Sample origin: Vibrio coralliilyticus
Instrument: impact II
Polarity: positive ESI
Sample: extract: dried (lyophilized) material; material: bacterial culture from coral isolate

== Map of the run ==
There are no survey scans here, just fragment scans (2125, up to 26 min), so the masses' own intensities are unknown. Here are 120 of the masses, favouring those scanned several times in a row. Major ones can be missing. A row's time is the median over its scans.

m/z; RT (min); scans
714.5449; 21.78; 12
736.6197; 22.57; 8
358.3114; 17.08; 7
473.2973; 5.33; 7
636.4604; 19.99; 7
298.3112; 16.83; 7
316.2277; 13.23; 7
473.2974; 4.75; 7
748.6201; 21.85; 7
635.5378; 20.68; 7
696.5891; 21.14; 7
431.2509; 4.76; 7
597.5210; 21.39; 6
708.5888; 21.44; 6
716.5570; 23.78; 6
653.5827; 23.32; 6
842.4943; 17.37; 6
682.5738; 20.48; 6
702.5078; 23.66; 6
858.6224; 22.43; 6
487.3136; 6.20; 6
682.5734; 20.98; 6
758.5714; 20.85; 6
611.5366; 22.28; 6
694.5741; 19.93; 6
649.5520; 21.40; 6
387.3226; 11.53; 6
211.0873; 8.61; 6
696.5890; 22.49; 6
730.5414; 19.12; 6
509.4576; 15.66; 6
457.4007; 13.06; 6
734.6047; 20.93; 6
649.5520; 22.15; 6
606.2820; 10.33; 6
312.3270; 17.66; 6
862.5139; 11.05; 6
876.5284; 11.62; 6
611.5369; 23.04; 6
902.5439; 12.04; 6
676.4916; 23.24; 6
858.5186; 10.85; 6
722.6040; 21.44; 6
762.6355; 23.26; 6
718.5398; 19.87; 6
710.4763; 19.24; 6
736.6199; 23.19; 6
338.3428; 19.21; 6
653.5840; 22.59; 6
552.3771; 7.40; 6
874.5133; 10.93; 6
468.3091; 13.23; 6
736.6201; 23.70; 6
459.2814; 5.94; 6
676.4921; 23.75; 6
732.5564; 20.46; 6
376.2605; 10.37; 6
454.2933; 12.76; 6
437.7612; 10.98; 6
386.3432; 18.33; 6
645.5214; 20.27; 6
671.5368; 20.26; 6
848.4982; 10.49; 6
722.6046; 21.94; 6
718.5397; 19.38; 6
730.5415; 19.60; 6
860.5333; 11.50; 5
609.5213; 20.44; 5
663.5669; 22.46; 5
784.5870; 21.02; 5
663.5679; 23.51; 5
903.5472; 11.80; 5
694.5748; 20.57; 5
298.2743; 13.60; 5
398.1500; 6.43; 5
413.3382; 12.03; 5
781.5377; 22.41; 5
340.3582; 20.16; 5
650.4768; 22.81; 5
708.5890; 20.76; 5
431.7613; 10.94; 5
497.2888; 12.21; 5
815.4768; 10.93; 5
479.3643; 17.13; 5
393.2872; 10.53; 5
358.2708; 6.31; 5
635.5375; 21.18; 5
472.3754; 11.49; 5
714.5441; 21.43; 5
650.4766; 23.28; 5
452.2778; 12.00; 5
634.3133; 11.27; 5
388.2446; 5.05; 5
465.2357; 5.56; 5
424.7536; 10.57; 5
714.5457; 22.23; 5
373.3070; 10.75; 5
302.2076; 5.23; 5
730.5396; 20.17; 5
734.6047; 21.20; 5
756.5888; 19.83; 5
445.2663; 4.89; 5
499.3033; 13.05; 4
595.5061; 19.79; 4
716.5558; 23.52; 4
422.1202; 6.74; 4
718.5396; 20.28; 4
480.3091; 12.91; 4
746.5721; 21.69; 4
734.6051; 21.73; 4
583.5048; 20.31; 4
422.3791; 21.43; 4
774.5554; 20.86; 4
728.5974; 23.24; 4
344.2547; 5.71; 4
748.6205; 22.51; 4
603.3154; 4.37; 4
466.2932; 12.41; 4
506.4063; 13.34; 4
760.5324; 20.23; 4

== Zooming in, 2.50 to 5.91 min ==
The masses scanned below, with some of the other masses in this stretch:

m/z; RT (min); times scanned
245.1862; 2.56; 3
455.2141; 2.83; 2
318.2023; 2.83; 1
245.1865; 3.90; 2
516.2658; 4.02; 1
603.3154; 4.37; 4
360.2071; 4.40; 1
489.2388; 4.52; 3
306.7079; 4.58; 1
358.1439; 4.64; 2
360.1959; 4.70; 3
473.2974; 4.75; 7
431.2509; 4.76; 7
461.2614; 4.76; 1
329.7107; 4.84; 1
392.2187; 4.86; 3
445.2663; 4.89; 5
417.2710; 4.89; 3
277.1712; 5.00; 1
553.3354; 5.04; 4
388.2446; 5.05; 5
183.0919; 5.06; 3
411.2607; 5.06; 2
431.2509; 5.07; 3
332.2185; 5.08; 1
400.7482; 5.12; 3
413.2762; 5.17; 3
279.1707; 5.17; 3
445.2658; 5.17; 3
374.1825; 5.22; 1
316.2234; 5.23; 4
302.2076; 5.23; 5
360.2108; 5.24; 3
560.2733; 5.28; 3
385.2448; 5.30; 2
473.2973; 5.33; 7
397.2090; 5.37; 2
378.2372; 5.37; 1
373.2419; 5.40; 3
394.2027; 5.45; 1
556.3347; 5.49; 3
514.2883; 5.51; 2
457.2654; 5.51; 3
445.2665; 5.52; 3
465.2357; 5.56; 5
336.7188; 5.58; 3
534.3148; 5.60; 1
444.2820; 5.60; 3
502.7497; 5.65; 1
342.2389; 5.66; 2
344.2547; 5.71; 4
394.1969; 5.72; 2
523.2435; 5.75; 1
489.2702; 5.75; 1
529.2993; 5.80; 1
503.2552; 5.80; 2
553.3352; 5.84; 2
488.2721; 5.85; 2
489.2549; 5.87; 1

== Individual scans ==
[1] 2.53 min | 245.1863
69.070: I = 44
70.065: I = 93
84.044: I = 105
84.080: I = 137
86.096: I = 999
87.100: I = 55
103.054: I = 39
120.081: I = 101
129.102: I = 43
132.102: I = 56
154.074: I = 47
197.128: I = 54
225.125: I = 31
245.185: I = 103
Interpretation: Tentatively H-Leu-Ile-OH, CCC(C)C(NC(=O)C(N)CC(C)C)C(=O)O or a related isomer (C12H24N2O3, [M+H]+). Confidence 0.55. Likely class: Carboxylic acids and derivatives.
Assigned peaks: m/z 245.185 C12H25N2O3+ precursor | m/z 197.128 C10H17N2O2+ | m/z 132.102 C6H14NO2+ | m/z 129.102 C6H13N2O+ | m/z 120.081 C8H10N+ | m/z 86.096 C5H12N+ | m/z 84.080 C5H10N+ | m/z 84.044 C4H6NO+ | m/z 70.065 C4H8N+ | m/z 69.070 C5H9+

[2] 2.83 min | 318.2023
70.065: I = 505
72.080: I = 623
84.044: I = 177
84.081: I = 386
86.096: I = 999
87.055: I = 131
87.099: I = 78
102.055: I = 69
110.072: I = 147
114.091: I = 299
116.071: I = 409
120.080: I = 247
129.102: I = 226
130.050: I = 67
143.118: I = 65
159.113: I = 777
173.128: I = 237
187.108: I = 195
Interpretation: Likely formula C14H27N3O5 ([M+H]+, ion C14H28N3O5+). Confidence 0.91. Likely class: Carboxylic acids and derivatives.
Assigned peaks: m/z 187.108 C8H15N2O3+ | m/z 173.128 C8H17N2O2+ | m/z 159.113 C7H15N2O2+ | m/z 143.118 C7H15N2O+ | m/z 130.050 C5H8NO3+ | m/z 129.102 C6H13N2O+ | m/z 120.080 C8H10N+ | m/z 116.071 C5H10NO2+ | m/z 114.091 C6H12NO+ | m/z 110.072 C5H8N3+ | m/z 102.055 C4H8NO2+ | m/z 87.055 C3H7N2O+ | m/z 86.096 C5H12N+ | m/z 84.081 C5H10N+ | m/z 84.044 C4H6NO+ | m/z 72.080 C4H10N+ | m/z 70.065 C4H8N+
Structure candidates for C14H27N3O5 [M+H]+, most likely first: 0.20 Ser-Val-Ile, CCC(C)C(NC(=O)C(NC(=O)C(N)CO)C(C)C)C(=O)O | 0.15 Ser-Val-Leu, CC(C)CC(NC(=O)C(NC(=O)C(N)CO)C(C)C)C(=O)O | 0.07 Ser-Leu-Val, CC(C)CC(NC(=O)C(N)CO)C(=O)NC(C(=O)O)C(C)C | 0.58 none of these

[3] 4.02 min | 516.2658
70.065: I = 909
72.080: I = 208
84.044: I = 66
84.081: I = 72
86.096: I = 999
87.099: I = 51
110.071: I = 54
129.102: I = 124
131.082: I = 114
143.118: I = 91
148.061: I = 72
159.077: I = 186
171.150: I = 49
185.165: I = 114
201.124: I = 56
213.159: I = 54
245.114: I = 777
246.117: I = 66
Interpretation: Small ions: 143.118 C7H15N2O+, 129.102 C6H13N2O+, 110.071 C5H8N3+, 86.096 C5H12N+, 84.081 C5H10N+, 84.044 C4H6NO+, 72.080 C4H10N+, 70.065 C4H8N+. Possible markers: 86.096 (leucine or isoleucine immonium), 70.065 (proline immonium).

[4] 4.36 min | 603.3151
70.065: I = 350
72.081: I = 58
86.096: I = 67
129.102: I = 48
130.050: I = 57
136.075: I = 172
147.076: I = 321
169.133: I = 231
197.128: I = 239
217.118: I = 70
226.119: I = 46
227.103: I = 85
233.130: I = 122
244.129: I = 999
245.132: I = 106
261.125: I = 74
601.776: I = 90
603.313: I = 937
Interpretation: [M+H]+ of C29H42N6O8; probably CC(C)C(N)C(=O)N1CCCC1C(=O)NC(Cc1ccc(O)cc1)C(=O)N1CCCC1C(=O)NC(CCC(N)=O)C(=O)O or a near isomer. Confidence 0.78. Likely class: Polypeptides.
Assigned peaks: m/z 603.313 C29H43N6O8+ precursor | m/z 244.129 C10H18N3O4+ | m/z 227.103 C10H15N2O4+ | m/z 226.119 C10H16N3O3+ | m/z 217.118 C9H17N2O4+ | m/z 197.128 C10H17N2O2+ | m/z 169.133 C9H17N2O+ | m/z 147.076 C5H11N2O3+ | m/z 136.075 C8H10NO+ | m/z 130.050 C5H8NO3+ | m/z 129.102 C6H13N2O+ | m/z 86.096 C5H12N+ | m/z 72.081 C4H10N+ | m/z 70.065 C4H8N+

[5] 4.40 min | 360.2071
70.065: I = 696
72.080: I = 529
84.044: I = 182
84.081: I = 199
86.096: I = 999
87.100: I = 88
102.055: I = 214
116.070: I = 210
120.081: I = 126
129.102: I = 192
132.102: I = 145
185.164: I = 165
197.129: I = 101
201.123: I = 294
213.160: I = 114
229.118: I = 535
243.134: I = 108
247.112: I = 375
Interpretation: Small ions: 132.102 C6H14NO2+, 129.102 C6H13N2O+, 120.081 C8H10N+, 116.070 C5H10NO2+, 102.055 C4H8NO2+, 86.096 C5H12N+, 84.081 C5H10N+, 84.044 C4H6NO+, 72.080 C4H10N+, 70.065 C4H8N+. Possible markers: 86.096 (leucine or isoleucine immonium), 84.081 (lysine or pipecolate immonium), 84.044 (glutamate or glutamine fragment).

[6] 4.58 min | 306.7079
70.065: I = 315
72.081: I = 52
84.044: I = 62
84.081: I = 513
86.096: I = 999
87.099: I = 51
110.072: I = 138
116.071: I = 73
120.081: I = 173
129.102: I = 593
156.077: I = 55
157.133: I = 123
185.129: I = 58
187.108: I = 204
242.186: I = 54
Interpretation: Small ions: 86.096 C5H12N+, 84.081 C5H10N+, 84.044 C4H6NO+, 72.081 C4H10N+, 70.065 C4H8N+. Possible markers: 86.096 (leucine or isoleucine immonium), 84.081 (lysine or pipecolate immonium), 70.065 (proline immonium).

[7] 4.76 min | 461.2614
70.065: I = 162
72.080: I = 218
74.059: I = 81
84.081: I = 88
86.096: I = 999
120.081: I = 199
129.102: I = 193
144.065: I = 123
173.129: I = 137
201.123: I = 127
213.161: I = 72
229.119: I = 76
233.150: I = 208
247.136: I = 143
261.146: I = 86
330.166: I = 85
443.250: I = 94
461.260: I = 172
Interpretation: Likely formula C20H36N4O8 ([M+H]+, ion C20H37N4O8+). Confidence 0.90.
Assigned peaks: m/z 461.260 C20H37N4O8+ precursor | m/z 443.250 C20H35N4O7+ (H2O lost) | m/z 330.166 C14H24N3O6+ | m/z 247.136 C18H17N+• | m/z 233.150 C10H21N2O4+ | m/z 229.119 C10H17N2O4+ | m/z 201.123 C9H17N2O3+ | m/z 173.129 C8H17N2O2+ | m/z 144.065 C6H10NO3+ | m/z 129.102 C6H13N2O+ | m/z 120.081 C8H10N+ | m/z 86.096 C5H12N+ | m/z 84.081 C5H10N+ | m/z 72.080 C4H10N+ | m/z 70.065 C4H8N+

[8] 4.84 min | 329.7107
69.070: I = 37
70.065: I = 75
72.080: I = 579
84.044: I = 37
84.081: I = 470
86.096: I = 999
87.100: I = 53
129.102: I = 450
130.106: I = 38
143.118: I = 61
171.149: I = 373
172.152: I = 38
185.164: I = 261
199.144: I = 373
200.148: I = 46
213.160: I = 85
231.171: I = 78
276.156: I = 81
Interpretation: Small ions: 129.102 C6H13N2O+, 86.096 C5H12N+, 84.081 C5H10N+, 72.080 C4H10N+, 70.065 C4H8N+. Possible markers: 86.096 (leucine or isoleucine immonium), 84.081 (lysine or pipecolate immonium).

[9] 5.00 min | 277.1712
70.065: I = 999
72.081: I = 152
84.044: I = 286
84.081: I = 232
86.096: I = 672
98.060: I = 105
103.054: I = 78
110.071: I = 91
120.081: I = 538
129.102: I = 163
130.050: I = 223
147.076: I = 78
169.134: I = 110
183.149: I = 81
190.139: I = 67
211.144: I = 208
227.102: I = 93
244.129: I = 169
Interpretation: Small ions: 169.134 C9H17N2O+, 120.081 C8H10N+, 103.054 C8H7+, 86.096 C5H12N+, 84.081 C5H10N+, 72.081 C4H10N+, 70.065 C4H8N+. Possible markers: 120.081 (phenylalanine immonium), 86.096 (leucine or isoleucine immonium), 84.081 (lysine or pipecolate immonium). Ranked ion formulas (unconfirmed): C19H21N2+ 0.12.

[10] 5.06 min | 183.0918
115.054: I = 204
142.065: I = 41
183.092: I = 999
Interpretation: Tentatively Harman, Cc1nccc2c1[nH]c1ccccc12 or a related isomer (C12H10N2, [M+H]+). Confidence 0.54.
Assigned peaks: m/z 183.092 C12H11N2+ precursor | m/z 142.065 C10H8N+ (C2H3N lost) | m/z 115.054 C9H7+ (C3H4N2 lost)
Structure candidates for C12H10N2 [M+H]+, most likely first: 0.27 Harman, Cc1nccc2c1[nH]c1ccccc12 | 0.10 2-methyl-1H-benzo[f]benzimidazole, Cc1nc2cc3ccccc3cc2[nH]1 | 0.08 2-methyl-3H-benzo[e]benzimidazole, Cc1nc2c(ccc3ccccc32)[nH]1 | 0.03 Marinoquinoline A, Cc1nc2ccccc2c2cc[nH]c12 | 0.52 none of these

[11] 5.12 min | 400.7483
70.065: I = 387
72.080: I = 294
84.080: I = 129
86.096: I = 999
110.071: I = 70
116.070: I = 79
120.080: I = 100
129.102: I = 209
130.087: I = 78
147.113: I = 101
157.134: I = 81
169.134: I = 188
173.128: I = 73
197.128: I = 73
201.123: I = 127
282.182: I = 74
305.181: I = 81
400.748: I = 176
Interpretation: Small ions: 173.128 C8H17N2O2+, 169.134 C9H17N2O+, 147.113 C6H15N2O2+, 130.087 C6H12NO2+, 129.102 C6H13N2O+, 120.080 C8H10N+, 116.070 C5H10NO2+, 110.071 C5H8N3+, 86.096 C5H12N+, 84.080 C5H10N+, 72.080 C4H10N+, 70.065 C4H8N+. Possible markers: 86.096 (leucine or isoleucine immonium), 70.065 (proline immonium).

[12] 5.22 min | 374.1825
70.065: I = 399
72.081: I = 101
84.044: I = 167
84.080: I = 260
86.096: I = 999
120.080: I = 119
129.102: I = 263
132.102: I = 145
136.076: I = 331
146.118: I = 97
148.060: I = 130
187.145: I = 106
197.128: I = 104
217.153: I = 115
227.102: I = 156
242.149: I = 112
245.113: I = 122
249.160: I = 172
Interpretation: Small ions: 148.060 C5H10NO4+, 146.118 C7H16NO2+, 136.076 C8H10NO+, 132.102 C6H14NO2+, 129.102 C6H13N2O+, 120.080 C8H10N+, 86.096 C5H12N+, 84.080 C5H10N+, 84.044 C4H6NO+, 72.081 C4H10N+, 70.065 C4H8N+. Possible markers: 136.076 (tyrosine immonium), 86.096 (leucine or isoleucine immonium), 84.080 (lysine or pipecolate immonium). Ranked ion formulas (unconfirmed): C18H24N5O4+ 0.28.

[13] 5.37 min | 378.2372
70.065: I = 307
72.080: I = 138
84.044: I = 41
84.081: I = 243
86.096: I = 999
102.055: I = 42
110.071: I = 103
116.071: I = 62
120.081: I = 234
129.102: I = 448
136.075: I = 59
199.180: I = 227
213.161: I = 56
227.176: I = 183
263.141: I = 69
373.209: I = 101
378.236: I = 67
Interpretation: Small ions: 136.075 C8H10NO+, 129.102 C6H13N2O+, 120.081 C8H10N+, 110.071 C5H8N3+, 86.096 C5H12N+, 84.081 C5H10N+, 72.080 C4H10N+, 70.065 C4H8N+. Possible markers: 120.081 (phenylalanine immonium), 86.096 (leucine or isoleucine immonium), 84.081 (lysine or pipecolate immonium).

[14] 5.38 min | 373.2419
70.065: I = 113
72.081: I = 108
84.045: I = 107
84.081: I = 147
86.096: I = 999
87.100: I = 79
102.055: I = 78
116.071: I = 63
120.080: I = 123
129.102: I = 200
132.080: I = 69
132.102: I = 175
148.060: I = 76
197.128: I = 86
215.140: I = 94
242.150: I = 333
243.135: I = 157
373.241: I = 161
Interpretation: Small ions: 132.102 C6H14NO2+, 132.080 C9H10N+, 129.102 C6H13N2O+, 120.080 C8H10N+, 116.071 C5H10NO2+, 102.055 C4H8NO2+, 86.096 C5H12N+, 84.081 C5H10N+, 84.045 C4H6NO+, 72.081 C4H10N+, 70.065 C4H8N+. Possible markers: 86.096 (leucine or isoleucine immonium).

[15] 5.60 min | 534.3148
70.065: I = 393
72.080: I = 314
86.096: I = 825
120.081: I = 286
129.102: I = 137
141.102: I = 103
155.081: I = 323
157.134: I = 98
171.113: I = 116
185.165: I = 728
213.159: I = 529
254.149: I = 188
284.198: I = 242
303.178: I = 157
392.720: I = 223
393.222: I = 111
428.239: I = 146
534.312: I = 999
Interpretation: Small ions: 157.134 C8H17N2O+, 155.081 C7H11N2O2+, 141.102 C7H13N2O+, 129.102 C6H13N2O+, 120.081 C8H10N+, 86.096 C5H12N+, 72.080 C4H10N+, 70.065 C4H8N+. Possible markers: 120.081 (phenylalanine immonium), 86.096 (leucine or isoleucine immonium), 70.065 (proline immonium).

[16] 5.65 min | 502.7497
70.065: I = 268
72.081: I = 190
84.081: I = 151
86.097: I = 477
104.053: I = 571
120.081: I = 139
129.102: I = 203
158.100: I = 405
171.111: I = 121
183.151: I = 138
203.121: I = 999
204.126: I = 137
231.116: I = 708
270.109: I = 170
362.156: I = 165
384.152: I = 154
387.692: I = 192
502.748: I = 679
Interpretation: Small ions: 129.102 C6H13N2O+, 120.081 C8H10N+, 86.097 C5H12N+, 84.081 C5H10N+, 72.081 C4H10N+, 70.065 C4H8N+. Possible markers: 86.097 (leucine or isoleucine immonium), 84.081 (lysine or pipecolate immonium), 70.065 (proline immonium).

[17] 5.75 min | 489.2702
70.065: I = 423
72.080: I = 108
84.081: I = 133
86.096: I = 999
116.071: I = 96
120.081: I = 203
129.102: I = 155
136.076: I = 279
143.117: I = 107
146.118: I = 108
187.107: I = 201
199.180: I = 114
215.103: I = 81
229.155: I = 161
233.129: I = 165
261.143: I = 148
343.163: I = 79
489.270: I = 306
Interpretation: Tentative composition C23H38N4NaO6+. This ion alone may not settle the call. Confidence 0.71.
Assigned peaks: m/z 489.270 C23H38N4NaO6+ precursor | m/z 343.163 C17H24N2NaO4+ | m/z 233.129 C13H17N2O2+ | m/z 229.155 C11H21N2O3+ | m/z 215.103 C9H15N2O4+ | m/z 199.180 C11H23N2O+ | m/z 187.107 C8H15N2O3+ | m/z 146.118 C7H16NO2+ | m/z 143.117 C7H15N2O+ | m/z 136.076 C8H10NO+ | m/z 129.102 C6H13N2O+ | m/z 120.081 C8H10N+ | m/z 116.071 C5H10NO2+ | m/z 86.096 C5H12N+ | m/z 84.081 C5H10N+ | m/z 72.080 C4H10N+ | m/z 70.065 C4H8N+

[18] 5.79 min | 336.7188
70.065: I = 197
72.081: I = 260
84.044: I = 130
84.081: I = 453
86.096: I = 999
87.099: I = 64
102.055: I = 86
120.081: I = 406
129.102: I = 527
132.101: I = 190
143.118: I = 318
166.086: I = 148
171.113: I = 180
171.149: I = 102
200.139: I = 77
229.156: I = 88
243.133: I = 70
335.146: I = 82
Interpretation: Small ions: 129.102 C6H13N2O+, 120.081 C8H10N+, 102.055 C4H8NO2+, 86.096 C5H12N+, 84.081 C5H10N+, 84.044 C4H6NO+, 72.081 C4H10N+, 70.065 C4H8N+. Possible markers: 120.081 (phenylalanine immonium), 86.096 (leucine or isoleucine immonium), 84.081 (lysine or pipecolate immonium).

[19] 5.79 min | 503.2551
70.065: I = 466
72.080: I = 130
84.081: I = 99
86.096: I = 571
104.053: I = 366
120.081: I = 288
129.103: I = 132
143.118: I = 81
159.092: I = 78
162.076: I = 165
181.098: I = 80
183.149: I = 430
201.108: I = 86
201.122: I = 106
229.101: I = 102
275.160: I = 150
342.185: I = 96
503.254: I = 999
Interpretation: Small ions: 162.076 C6H12NO4+, 159.092 C10H11N2+, 143.118 C7H15N2O+, 120.081 C8H10N+, 86.096 C5H12N+, 84.081 C5H10N+, 72.080 C4H10N+, 70.065 C4H8N+. Possible markers: 120.081 (phenylalanine immonium), 86.096 (leucine or isoleucine immonium), 84.081 (lysine or pipecolate immonium).

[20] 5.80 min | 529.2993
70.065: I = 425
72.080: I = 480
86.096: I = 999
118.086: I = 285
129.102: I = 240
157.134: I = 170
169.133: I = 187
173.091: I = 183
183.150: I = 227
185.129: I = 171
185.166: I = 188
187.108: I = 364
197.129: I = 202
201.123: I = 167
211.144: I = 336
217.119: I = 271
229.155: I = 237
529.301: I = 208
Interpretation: Tentative composition C26H42N4NaO6+. This ion alone may not settle the call. Confidence 0.55.
Assigned peaks: m/z 529.301 C26H42N4NaO6+ precursor | m/z 229.155 C11H21N2O3+ | m/z 211.144 C11H19N2O2+ | m/z 201.123 C9H17N2O3+ | m/z 187.108 C8H15N2O3+ | m/z 185.166 C10H21N2O+ | m/z 185.129 C9H17N2O2+ | m/z 183.150 C10H19N2O+ | m/z 173.091 C7H13N2O3+ | m/z 169.133 C9H17N2O+ | m/z 157.134 C8H17N2O+ | m/z 129.102 C6H13N2O+ | m/z 118.086 C5H12NO2+ | m/z 86.096 C5H12N+ | m/z 72.080 C4H10N+ | m/z 70.065 C4H8N+

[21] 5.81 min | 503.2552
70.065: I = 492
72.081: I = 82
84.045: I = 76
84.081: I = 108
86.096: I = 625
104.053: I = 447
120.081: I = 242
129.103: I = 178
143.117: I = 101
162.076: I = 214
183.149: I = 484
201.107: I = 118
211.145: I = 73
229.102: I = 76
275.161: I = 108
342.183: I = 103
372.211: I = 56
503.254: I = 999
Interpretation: Small ions: 162.076 C6H12NO4+, 129.103 C6H13N2O+, 120.081 C8H10N+, 86.096 C5H12N+, 84.081 C5H10N+, 84.045 C4H6NO+, 72.081 C4H10N+, 70.065 C4H8N+. Possible markers: 120.081 (phenylalanine immonium), 86.096 (leucine or isoleucine immonium), 84.081 (lysine or pipecolate immonium).

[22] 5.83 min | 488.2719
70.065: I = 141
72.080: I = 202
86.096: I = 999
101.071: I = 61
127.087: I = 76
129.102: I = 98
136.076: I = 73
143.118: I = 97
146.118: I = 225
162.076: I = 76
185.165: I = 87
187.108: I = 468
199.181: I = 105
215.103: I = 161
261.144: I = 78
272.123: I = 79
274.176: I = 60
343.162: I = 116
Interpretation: Small ions: 162.076 C6H12NO4+, 146.118 C7H16NO2+, 143.118 C7H15N2O+, 136.076 C8H10NO+, 129.102 C6H13N2O+, 127.087 C6H11N2O+, 101.071 C4H9N2O+, 86.096 C5H12N+, 72.080 C4H10N+, 70.065 C4H8N+. Possible markers: 86.096 (leucine or isoleucine immonium). Ranked ion formulas (unconfirmed): C21H38N5O8+ 0.16.

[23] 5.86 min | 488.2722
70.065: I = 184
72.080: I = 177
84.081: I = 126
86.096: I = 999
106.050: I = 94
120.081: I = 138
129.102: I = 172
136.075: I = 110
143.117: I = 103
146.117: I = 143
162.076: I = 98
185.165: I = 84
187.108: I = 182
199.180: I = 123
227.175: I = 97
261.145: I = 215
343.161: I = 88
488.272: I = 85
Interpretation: Tentative composition C21H38N5O8+. This spectrum alone may not be enough to confirm it. Confidence 0.66.
Assigned peaks: m/z 488.272 C21H38N5O8+ precursor | m/z 343.161 C14H23N4O6+ | m/z 227.175 C12H23N2O2+ | m/z 199.180 C11H23N2O+ | m/z 187.108 C8H15N2O3+ | m/z 185.165 C10H21N2O+ | m/z 162.076 C6H12NO4+ | m/z 146.117 C7H16NO2+ | m/z 143.117 C7H15N2O+ | m/z 136.075 C8H10NO+ | m/z 129.102 C6H13N2O+ | m/z 120.081 C8H10N+ | m/z 106.050 C3H8NO3+ | m/z 86.096 C5H12N+ | m/z 84.081 C5H10N+ | m/z 72.080 C4H10N+ | m/z 70.065 C4H8N+

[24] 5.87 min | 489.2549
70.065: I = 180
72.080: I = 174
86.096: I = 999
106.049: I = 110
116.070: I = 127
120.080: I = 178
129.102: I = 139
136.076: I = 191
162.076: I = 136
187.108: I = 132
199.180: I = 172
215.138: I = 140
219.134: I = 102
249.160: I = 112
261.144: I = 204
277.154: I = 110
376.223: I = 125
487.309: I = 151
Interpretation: Small ions: 162.076 C6H12NO4+, 136.076 C8H10NO+, 120.080 C8H10N+, 116.070 C5H10NO2+, 106.049 C3H8NO3+, 86.096 C5H12N+, 72.080 C4H10N+, 70.065 C4H8N+. Possible markers: 136.076 (tyrosine immonium), 120.080 (phenylalanine immonium), 86.096 (leucine or isoleucine immonium).

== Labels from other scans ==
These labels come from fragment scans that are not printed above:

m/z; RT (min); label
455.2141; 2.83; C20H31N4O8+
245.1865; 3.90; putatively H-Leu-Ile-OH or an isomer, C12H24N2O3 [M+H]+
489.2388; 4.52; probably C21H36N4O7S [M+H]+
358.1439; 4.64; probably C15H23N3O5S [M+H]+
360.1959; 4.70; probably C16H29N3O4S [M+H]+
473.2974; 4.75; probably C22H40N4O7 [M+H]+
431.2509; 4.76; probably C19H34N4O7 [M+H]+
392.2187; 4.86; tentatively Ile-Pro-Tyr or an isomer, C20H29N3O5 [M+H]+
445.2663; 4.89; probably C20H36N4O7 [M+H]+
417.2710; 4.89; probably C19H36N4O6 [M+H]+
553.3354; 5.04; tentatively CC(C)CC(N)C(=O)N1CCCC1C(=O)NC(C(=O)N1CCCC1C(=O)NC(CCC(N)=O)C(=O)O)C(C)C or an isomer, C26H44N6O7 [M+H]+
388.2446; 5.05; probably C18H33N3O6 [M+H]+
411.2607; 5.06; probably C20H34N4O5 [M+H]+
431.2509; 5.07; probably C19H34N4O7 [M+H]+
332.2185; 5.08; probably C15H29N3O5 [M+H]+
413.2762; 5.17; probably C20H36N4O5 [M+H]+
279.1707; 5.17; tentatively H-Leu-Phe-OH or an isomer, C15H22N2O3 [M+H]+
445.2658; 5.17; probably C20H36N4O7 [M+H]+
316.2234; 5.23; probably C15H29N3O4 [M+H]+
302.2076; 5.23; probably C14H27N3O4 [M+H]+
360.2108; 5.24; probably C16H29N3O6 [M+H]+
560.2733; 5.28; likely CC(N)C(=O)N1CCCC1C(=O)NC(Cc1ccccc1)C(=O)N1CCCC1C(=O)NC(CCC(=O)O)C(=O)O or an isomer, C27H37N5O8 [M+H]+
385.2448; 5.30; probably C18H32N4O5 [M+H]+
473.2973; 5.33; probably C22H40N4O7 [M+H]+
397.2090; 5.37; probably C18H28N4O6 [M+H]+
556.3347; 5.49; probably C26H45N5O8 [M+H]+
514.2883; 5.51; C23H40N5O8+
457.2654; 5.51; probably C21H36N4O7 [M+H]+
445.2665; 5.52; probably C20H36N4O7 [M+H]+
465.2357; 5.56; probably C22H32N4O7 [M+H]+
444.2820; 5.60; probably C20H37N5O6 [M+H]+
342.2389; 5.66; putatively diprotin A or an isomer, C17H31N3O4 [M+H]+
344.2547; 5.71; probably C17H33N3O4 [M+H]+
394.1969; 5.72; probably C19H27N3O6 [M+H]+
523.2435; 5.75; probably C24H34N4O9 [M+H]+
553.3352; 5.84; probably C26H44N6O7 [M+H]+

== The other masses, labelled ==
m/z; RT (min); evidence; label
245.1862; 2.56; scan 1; tentatively H-Leu-Ile-OH or an isomer, C12H24N2O3 [M+H]+
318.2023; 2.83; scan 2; probably C14H27N3O5 [M+H]+
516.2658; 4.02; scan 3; not assigned
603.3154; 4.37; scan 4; likely CC(C)C(N)C(=O)N1CCCC1C(=O)NC(Cc1ccc(O)cc1)C(=O)N1CCCC1C(=O)NC(CCC(N)=O)C(=O)O or an isomer, C29H42N6O8 [M+H]+
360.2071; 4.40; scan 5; not assigned
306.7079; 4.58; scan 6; not assigned
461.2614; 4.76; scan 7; probably C20H36N4O8 [M+H]+
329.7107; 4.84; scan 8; not assigned
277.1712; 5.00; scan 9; not assigned
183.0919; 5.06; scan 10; tentatively Harman or an isomer, C12H10N2 [M+H]+
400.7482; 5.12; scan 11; not assigned
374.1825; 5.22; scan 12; not assigned
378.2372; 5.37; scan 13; not assigned
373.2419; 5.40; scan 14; not assigned
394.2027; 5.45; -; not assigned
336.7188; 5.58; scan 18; not assigned
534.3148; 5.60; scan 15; not assigned
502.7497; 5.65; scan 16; not assigned
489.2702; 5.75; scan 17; tentatively C23H38N4NaO6+
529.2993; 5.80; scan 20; tentatively C26H42N4NaO6+
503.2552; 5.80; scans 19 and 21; not assigned
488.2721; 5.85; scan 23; tentatively C21H38N5O8+
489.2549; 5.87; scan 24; not assigned